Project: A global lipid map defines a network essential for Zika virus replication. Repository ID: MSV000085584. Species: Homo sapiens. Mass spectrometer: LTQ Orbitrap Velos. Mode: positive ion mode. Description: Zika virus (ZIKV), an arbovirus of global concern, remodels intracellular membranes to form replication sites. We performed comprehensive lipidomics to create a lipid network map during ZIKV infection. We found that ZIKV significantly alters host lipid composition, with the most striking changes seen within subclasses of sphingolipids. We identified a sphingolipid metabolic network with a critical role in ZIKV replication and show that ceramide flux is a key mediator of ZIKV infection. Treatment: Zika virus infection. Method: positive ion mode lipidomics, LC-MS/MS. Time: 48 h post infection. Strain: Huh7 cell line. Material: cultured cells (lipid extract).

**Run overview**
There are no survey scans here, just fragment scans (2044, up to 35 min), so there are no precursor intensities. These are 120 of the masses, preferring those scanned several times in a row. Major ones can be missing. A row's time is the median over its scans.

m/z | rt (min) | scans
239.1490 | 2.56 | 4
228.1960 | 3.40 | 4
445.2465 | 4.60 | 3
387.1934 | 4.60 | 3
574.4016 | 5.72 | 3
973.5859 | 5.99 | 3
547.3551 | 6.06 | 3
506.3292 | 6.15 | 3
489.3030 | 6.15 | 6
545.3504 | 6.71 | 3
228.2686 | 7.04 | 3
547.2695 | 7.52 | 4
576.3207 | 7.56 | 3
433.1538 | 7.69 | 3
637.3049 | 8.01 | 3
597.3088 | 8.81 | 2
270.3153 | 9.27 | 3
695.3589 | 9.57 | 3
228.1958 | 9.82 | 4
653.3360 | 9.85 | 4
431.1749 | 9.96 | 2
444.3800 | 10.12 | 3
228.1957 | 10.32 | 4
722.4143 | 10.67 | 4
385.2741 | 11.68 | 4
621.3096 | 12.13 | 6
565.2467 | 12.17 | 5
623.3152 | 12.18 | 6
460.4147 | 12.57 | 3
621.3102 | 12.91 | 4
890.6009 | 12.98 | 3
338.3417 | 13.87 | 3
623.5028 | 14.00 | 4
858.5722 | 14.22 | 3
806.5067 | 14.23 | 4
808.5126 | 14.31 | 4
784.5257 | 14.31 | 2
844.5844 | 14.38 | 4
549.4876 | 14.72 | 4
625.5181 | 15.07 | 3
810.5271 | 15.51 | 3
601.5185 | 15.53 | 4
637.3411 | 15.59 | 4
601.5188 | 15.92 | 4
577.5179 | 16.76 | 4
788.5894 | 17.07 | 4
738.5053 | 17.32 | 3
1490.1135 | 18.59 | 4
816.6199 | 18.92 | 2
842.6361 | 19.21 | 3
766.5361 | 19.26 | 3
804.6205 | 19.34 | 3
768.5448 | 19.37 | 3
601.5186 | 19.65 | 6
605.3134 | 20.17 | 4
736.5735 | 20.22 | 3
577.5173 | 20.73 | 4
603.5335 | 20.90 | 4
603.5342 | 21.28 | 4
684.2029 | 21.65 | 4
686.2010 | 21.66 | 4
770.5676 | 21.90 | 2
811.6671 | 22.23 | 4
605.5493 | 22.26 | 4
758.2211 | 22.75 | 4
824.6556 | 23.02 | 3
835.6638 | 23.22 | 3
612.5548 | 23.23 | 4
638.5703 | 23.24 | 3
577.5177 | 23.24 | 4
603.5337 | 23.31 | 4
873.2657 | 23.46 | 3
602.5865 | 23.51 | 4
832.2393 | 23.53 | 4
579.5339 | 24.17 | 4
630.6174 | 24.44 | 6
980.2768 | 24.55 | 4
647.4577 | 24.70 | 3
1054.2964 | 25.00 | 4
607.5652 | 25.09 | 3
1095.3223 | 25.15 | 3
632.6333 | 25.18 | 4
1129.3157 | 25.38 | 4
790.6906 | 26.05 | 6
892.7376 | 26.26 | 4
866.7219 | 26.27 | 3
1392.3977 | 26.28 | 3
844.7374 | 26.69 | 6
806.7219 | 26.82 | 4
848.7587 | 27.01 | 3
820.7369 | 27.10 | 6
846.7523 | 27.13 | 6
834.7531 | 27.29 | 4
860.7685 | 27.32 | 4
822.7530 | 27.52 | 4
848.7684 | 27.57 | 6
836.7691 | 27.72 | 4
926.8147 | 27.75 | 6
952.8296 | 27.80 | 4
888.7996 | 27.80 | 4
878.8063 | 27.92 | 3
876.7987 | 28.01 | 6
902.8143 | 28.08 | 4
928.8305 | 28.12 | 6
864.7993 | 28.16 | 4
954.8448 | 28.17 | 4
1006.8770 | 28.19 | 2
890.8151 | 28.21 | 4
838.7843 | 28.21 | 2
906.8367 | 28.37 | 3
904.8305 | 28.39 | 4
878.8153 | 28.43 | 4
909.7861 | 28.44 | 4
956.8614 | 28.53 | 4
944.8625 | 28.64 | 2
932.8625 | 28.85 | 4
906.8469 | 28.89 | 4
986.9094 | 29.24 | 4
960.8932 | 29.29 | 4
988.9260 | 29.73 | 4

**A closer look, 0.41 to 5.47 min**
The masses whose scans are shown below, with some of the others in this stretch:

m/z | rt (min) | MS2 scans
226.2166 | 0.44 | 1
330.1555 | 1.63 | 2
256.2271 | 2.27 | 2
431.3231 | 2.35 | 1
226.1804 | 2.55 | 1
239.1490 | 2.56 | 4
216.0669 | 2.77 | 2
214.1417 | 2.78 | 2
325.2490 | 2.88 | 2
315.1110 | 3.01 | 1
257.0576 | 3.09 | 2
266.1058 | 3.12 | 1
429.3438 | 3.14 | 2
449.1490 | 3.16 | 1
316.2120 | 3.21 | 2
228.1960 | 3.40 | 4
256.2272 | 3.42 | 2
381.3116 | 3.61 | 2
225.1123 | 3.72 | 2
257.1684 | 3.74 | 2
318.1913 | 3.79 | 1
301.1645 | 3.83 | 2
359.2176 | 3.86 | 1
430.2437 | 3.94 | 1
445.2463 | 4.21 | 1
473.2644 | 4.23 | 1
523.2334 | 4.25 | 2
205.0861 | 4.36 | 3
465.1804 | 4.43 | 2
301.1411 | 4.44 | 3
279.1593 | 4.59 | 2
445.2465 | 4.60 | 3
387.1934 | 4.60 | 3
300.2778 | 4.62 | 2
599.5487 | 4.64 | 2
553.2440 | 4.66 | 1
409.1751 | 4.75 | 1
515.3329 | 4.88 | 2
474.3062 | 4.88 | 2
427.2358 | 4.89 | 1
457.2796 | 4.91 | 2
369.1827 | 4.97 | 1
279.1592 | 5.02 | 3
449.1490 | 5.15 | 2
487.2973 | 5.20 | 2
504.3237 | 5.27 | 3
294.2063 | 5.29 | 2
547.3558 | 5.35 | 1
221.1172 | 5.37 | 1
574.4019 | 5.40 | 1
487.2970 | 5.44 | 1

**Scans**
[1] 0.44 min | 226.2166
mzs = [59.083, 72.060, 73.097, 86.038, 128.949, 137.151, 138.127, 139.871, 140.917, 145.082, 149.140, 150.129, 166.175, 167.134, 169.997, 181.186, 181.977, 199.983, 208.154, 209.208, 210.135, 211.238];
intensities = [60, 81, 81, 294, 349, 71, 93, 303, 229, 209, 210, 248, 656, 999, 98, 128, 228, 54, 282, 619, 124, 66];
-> Fragments with one fitting formula: 138.127 C9H16N+.

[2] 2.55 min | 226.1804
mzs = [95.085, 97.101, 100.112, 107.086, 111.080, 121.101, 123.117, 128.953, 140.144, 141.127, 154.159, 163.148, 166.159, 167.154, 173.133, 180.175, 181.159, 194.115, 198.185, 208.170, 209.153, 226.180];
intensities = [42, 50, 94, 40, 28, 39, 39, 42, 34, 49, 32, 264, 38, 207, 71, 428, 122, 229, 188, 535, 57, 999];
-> The ion is C13H24NO2+. Confidence 1.00.
Annotated peaks:
226.180: precursor
209.153: C13H21O2+ (loss of NH3)
208.170: C13H22NO+ (loss of H2O)
198.185: C12H24NO+ (loss of CO)
181.159: C12H21O+ (loss of CH3NO)
180.175: C12H22N+ (loss of CH2O2)
173.133: C13H17+ (loss of 2 H2O + NH3)
166.159: C11H20N+ (loss of C2H4O2)
163.148: C12H19+ (loss of CH5NO2)
154.159: C10H20N+ (loss of C3H4O2)
141.127: C9H17O+ (loss of C4H7NO)
140.144: C9H18N+ (loss of C4H6O2)
123.117: C9H15+ (loss of C4H9NO2)
121.101: C9H13+ (loss of C4H11NO2)
111.080: C7H11O+ (loss of C6H13NO)
107.086: C8H11+ (loss of C5H13NO2)
100.112: C6H14N+ (loss of C7H10O2)
97.101: C7H13+ (loss of C6H11NO2)
95.085: C7H11+ (loss of C6H13NO2)

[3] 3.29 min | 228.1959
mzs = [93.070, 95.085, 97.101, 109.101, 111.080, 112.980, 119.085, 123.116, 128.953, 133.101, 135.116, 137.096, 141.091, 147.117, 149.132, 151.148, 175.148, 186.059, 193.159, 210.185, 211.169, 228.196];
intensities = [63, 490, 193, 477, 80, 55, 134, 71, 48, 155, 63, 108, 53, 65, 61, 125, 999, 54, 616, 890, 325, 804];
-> The ion is C13H26NO2+. Confidence 1.00.
Annotated peaks:
228.196: precursor
211.169: C13H23O2+ (loss of NH3)
210.185: C13H24NO+ (loss of H2O)
193.159: C13H21O+ (loss of H2O + NH3)
175.148: C13H19+ (loss of 2 H2O + NH3)
151.148: C11H19+ (loss of C2H7NO2)
149.132: C11H17+
147.117: C11H15+
141.091: C8H13O2+ (loss of C5H13N)
135.116: C10H15+
133.101: C10H13+
123.116: C9H15+ (loss of C4H11NO2)
119.085: C9H11+
111.080: C7H11O+ (loss of C6H15NO)
109.101: C8H13+ (loss of C5H13NO2)
97.101: C7H13+ (loss of C6H13NO2)
95.085: C7H11+ (loss of C6H15NO2)
93.070: C7H9+

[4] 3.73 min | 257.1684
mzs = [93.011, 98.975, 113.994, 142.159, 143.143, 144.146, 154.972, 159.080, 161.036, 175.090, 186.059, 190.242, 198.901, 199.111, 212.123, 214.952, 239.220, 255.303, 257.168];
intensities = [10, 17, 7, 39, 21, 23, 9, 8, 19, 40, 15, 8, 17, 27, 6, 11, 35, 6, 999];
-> Fragments with one fitting formula: 143.143 C9H19O+, 142.159 C9H20N+.

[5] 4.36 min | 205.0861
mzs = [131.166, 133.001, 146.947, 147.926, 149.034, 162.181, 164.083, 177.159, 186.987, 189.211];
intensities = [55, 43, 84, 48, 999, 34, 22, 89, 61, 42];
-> Reads as inorganic or metal-containing ion. This scan alone may not settle the call. Confidence 0.78.

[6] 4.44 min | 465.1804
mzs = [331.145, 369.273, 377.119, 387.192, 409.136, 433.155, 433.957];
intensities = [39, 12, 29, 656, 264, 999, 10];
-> Ranked ion formulas (unconfirmed): C24H30N2NaO4S+ 0.12. Losses from the precursor: CH4O to 433.155.

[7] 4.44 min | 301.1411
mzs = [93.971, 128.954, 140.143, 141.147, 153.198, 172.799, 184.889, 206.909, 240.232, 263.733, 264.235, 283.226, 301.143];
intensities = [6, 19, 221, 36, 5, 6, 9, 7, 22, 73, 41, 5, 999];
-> The ion is C16H22NaO4+. Another ion of the same compound would help confirm this.

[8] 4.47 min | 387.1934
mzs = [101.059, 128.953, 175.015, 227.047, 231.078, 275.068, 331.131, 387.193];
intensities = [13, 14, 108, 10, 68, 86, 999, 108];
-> Ranked ion formulas (unconfirmed): C19H32O6P+ 0.10. Losses from the precursor: C4H8 to 331.131.

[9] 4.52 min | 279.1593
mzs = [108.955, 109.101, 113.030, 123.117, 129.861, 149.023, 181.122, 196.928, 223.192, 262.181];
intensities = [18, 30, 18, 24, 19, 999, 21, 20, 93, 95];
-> C16H23O4+; most likely C16H22O4 as [M+H]+. No structure assigned. Confidence 0.97.
Annotated peaks:
149.023: C8H5O3+ (loss of C8H18O)

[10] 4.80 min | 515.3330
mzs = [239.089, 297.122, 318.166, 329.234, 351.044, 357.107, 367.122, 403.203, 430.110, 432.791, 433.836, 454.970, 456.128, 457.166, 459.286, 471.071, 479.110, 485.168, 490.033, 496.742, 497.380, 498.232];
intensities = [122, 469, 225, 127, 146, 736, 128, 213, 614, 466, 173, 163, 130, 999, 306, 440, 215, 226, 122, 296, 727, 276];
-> Ion formula probably C26H47N2O8+. Another ion of the same compound would help confirm this. Some main peaks are unassigned, so the spectrum may be mixed.

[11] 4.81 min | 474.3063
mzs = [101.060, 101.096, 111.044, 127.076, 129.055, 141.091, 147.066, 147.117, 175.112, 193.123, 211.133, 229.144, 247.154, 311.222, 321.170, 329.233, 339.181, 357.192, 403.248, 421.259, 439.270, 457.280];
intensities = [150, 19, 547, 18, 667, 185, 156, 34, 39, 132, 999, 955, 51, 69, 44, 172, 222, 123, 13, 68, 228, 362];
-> The ion is C24H44NO8+. Confidence 0.97.
Annotated peaks:
457.280: C24H41O8+ (loss of NH3)
439.270: C24H39O7+ (loss of H2O + NH3)
421.259: C24H37O6+ (loss of 2 H2O + NH3)
357.192: C18H29O7+ (loss of C6H15NO)
329.233: C18H33O5+ (loss of C6H11NO3)
311.222: C18H31O4+ (loss of C6H13NO4)
247.154: C12H23O5+
229.144: C12H21O4+
211.133: C12H19O3+
193.123: C12H17O2+
147.066: C6H11O4+
141.091: C8H13O2+
129.055: C6H9O3+
111.044: C6H7O2+
101.060: C5H9O2+

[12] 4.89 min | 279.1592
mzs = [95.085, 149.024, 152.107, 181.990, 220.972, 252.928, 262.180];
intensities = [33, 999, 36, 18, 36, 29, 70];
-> C16H23O4+; most likely C16H22O4 as [M+H]+. No structure assigned. Confidence 0.98.
Annotated peaks:
149.024: C8H5O3+ (loss of C8H18O)

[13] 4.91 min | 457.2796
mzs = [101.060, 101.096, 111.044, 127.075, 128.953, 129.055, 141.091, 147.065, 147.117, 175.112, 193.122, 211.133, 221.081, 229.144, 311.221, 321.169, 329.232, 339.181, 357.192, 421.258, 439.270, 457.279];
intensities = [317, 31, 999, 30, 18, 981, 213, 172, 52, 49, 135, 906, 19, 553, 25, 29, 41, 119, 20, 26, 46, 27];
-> Ion formula probably C24H41O8+. Confidence 0.82.
Annotated peaks:
457.279: precursor
439.270: C24H39O7+ (loss of H2O)
339.181: C18H27O6+ (loss of C6H14O2)
329.232: C18H33O5+ (loss of C6H8O3)
229.144: C12H21O4+
211.133: C12H19O3+
193.122: C12H17O2+
175.112: C12H15O+
147.117: C11H15+
147.065: C6H11O4+
141.091: C8H13O2+
129.055: C6H9O3+
111.044: C6H7O2+
101.060: C5H9O2+

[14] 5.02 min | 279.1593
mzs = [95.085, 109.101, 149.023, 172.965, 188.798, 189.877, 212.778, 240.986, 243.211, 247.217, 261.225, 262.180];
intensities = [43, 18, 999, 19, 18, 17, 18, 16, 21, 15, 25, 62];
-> C16H23O4+; most likely C16H22O4 as [M+H]+. No structure assigned. Confidence 0.98.
Annotated peaks:
149.023: C8H5O3+ (loss of C8H18O)
95.085: C7H11+ (loss of C9H12O4)

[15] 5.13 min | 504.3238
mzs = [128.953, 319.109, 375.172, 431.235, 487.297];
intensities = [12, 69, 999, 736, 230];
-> Ion formula probably C29H47NO4P+. Confidence 0.59.
Annotated peaks:
487.297: C29H44O4P+ (loss of NH3)
431.235: C25H36O4P+ (loss of C4H11N)
375.172: C21H28O4P+ (loss of C8H19N)
319.109: C17H20O4P+ (loss of C12H27N)
Chance of each structure for C29H43O4P [M+NH4]+:
CC(C)(C)c1cc2c(c(C(C)(C)C)c1)OP(=O)(O)Oc1c(cc(C(C)(C)C)cc1C(C)(C)C)C2, p=0.47
something else, p=0.53

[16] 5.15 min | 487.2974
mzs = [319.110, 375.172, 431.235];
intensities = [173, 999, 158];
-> [M+H]+ of C29H43O4P; best candidate, uncertain: CC(C)(C)c1cc2c(c(C(C)(C)C)c1)OP(=O)(O)Oc1c(cc(C(C)(C)C)cc1C(C)(C)C)C2. Confidence 0.53. Class: Organic phosphoric acids and derivatives.
Annotated peaks:
431.235: C25H36O4P+ (loss of C4H8)
375.172: C21H28O4P+ (loss of C8H16)
319.110: C17H20O4P+ (loss of C12H24)
Chance of each structure for C29H43O4P [M+H]+:
CC(C)(C)c1cc2c(c(C(C)(C)C)c1)OP(=O)(O)Oc1c(cc(C(C)(C)C)cc1C(C)(C)C)C2, p=0.53
CC(C)(C)c1ccc2c(C(C)(C)C)c1Cc1c(C(C)(C)C)ccc(c1C(C)(C)C)OP(=O)(O)O2, p=0.04
COP1(=O)Oc2c(cc(C(C)(C)C)cc2C(C)(C)C)-c2cc(C(C)(C)C)cc(C(C)(C)C)c2O1, p=0.04
CC(C)(C)c1cc2c(c(C(C)(C)C)c1)Cc1c(cc(C(C)(C)C)cc1C(C)(C)C)OP(=O)(O)O2, p=0.04
something else, p=0.35

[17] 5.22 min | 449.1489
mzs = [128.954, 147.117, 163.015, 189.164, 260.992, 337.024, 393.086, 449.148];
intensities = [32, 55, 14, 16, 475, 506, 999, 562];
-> Losses from the precursor: C4H8 to 393.086. Fragments with one fitting formula: 147.117 C11H15+.

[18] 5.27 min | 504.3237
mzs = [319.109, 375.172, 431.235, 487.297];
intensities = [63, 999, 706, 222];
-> Ion formula probably C29H47NO4P+. Confidence 0.59.
Annotated peaks:
487.297: C29H44O4P+ (loss of NH3)
431.235: C25H36O4P+ (loss of C4H11N)
375.172: C21H28O4P+ (loss of C8H19N)
319.109: C17H20O4P+ (loss of C12H27N)
Chance of each structure for C29H43O4P [M+NH4]+:
CC(C)(C)c1cc2c(c(C(C)(C)C)c1)OP(=O)(O)Oc1c(cc(C(C)(C)C)cc1C(C)(C)C)C2, p=0.47
something else, p=0.53

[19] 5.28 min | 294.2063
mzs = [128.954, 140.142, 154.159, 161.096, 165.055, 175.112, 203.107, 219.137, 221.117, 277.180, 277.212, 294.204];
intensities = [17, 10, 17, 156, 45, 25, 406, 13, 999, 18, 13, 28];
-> The ion is C17H28NO3+. Confidence 1.00.
Annotated peaks:
294.204: precursor
221.117: C13H17O3+ (loss of C4H11N)
165.055: C9H9O3+ (loss of C8H19N)
161.096: C11H13O+ (loss of C6H15NO2)

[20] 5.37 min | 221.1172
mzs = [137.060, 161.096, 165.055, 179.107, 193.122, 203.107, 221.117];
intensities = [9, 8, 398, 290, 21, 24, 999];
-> The ion is C13H17O3+. Confidence 1.00.
Annotated peaks:
221.117: precursor
203.107: C13H15O2+ (loss of H2O)
193.122: C12H17O2+ (loss of CO)
179.107: C11H15O2+ (loss of C2H2O)
165.055: C9H9O3+ (loss of C4H8)

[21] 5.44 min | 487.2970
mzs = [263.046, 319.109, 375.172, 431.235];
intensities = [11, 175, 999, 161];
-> [M+H]+ of C29H43O4P; best candidate, uncertain: CC(C)(C)c1cc2c(c(C(C)(C)C)c1)OP(=O)(O)Oc1c(cc(C(C)(C)C)cc1C(C)(C)C)C2. Confidence 0.54.
Annotated peaks:
431.235: C25H36O4P+ (loss of C4H8)
375.172: C21H28O4P+ (loss of C8H16)
319.109: C17H20O4P+ (loss of C12H24)
Chance of each structure for C29H43O4P [M+H]+:
CC(C)(C)c1cc2c(c(C(C)(C)C)c1)OP(=O)(O)Oc1c(cc(C(C)(C)C)cc1C(C)(C)C)C2, p=0.54
CC(C)(C)c1ccc2c(C(C)(C)C)c1Cc1c(C(C)(C)C)ccc(c1C(C)(C)C)OP(=O)(O)O2, p=0.04
COP1(=O)Oc2c(cc(C(C)(C)C)cc2C(C)(C)C)-c2cc(C(C)(C)C)cc(C(C)(C)C)c2O1, p=0.04
CC(C)(C)c1cc2c(c(C(C)(C)C)c1)Cc1c(cc(C(C)(C)C)cc1C(C)(C)C)OP(=O)(O)O2, p=0.04
something else, p=0.34

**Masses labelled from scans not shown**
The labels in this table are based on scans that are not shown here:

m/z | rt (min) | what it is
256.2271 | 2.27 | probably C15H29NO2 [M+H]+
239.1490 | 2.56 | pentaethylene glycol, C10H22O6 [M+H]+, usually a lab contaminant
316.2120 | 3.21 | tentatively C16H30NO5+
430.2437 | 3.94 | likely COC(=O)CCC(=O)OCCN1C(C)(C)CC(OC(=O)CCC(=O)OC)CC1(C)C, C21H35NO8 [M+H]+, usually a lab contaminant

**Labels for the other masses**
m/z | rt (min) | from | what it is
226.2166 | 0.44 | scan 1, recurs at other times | unassigned (perhaps background, or a peak's tail)
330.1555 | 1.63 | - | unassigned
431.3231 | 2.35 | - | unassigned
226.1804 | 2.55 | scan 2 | C13H24NO2+
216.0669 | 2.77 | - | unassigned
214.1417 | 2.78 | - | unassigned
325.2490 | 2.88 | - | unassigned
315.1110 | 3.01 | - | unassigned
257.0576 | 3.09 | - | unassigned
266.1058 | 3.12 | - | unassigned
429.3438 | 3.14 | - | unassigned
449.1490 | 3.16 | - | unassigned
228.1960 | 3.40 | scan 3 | C13H26NO2+
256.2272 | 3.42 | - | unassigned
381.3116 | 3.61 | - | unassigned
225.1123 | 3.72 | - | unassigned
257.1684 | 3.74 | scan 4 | unassigned
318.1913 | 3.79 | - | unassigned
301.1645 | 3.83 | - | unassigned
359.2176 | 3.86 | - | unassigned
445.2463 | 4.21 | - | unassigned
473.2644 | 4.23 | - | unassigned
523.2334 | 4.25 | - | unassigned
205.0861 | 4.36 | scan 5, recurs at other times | probably an inorganic or metal-containing ion (perhaps background, or a peak's tail)
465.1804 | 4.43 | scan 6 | unassigned
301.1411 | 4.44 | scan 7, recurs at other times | probably C16H22NaO4+ (perhaps background, or a peak's tail)
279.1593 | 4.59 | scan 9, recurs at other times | probably C16H22O4 [M+H]+ (perhaps background, or a peak's tail)
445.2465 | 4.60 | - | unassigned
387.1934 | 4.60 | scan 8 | unassigned
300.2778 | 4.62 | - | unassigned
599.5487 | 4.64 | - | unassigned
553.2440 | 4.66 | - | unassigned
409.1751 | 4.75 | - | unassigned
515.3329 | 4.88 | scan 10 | tentatively C26H47N2O8+ (the spectrum may be mixed)
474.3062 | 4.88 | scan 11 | C24H44NO8+
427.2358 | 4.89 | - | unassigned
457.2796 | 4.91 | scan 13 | tentatively C24H41O8+
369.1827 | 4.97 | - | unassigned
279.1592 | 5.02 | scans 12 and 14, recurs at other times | probably C16H22O4 [M+H]+ (perhaps background, or a peak's tail)
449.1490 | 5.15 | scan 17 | unassigned
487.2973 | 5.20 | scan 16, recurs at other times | tentatively CC(C)(C)c1cc2c(c(C(C)(C)C)c1)OP(=O)(O)Oc1c(cc(C(C)(C)C)cc1C(C)(C)C)C2, C29H43O4P [M+H]+, usually a lab contaminant (perhaps background, or a peak's tail)
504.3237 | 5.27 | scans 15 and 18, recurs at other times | tentatively C29H47NO4P+ (perhaps background, or a peak's tail)
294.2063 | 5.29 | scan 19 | C17H28NO3+
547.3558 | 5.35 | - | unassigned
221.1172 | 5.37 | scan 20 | C13H17O3+
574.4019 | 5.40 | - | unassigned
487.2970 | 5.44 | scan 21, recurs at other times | tentatively CC(C)(C)c1cc2c(c(C(C)(C)C)c1)OP(=O)(O)Oc1c(cc(C(C)(C)C)cc1C(C)(C)C)C2, C29H43O4P [M+H]+, usually a lab contaminant (perhaps background, or a peak's tail)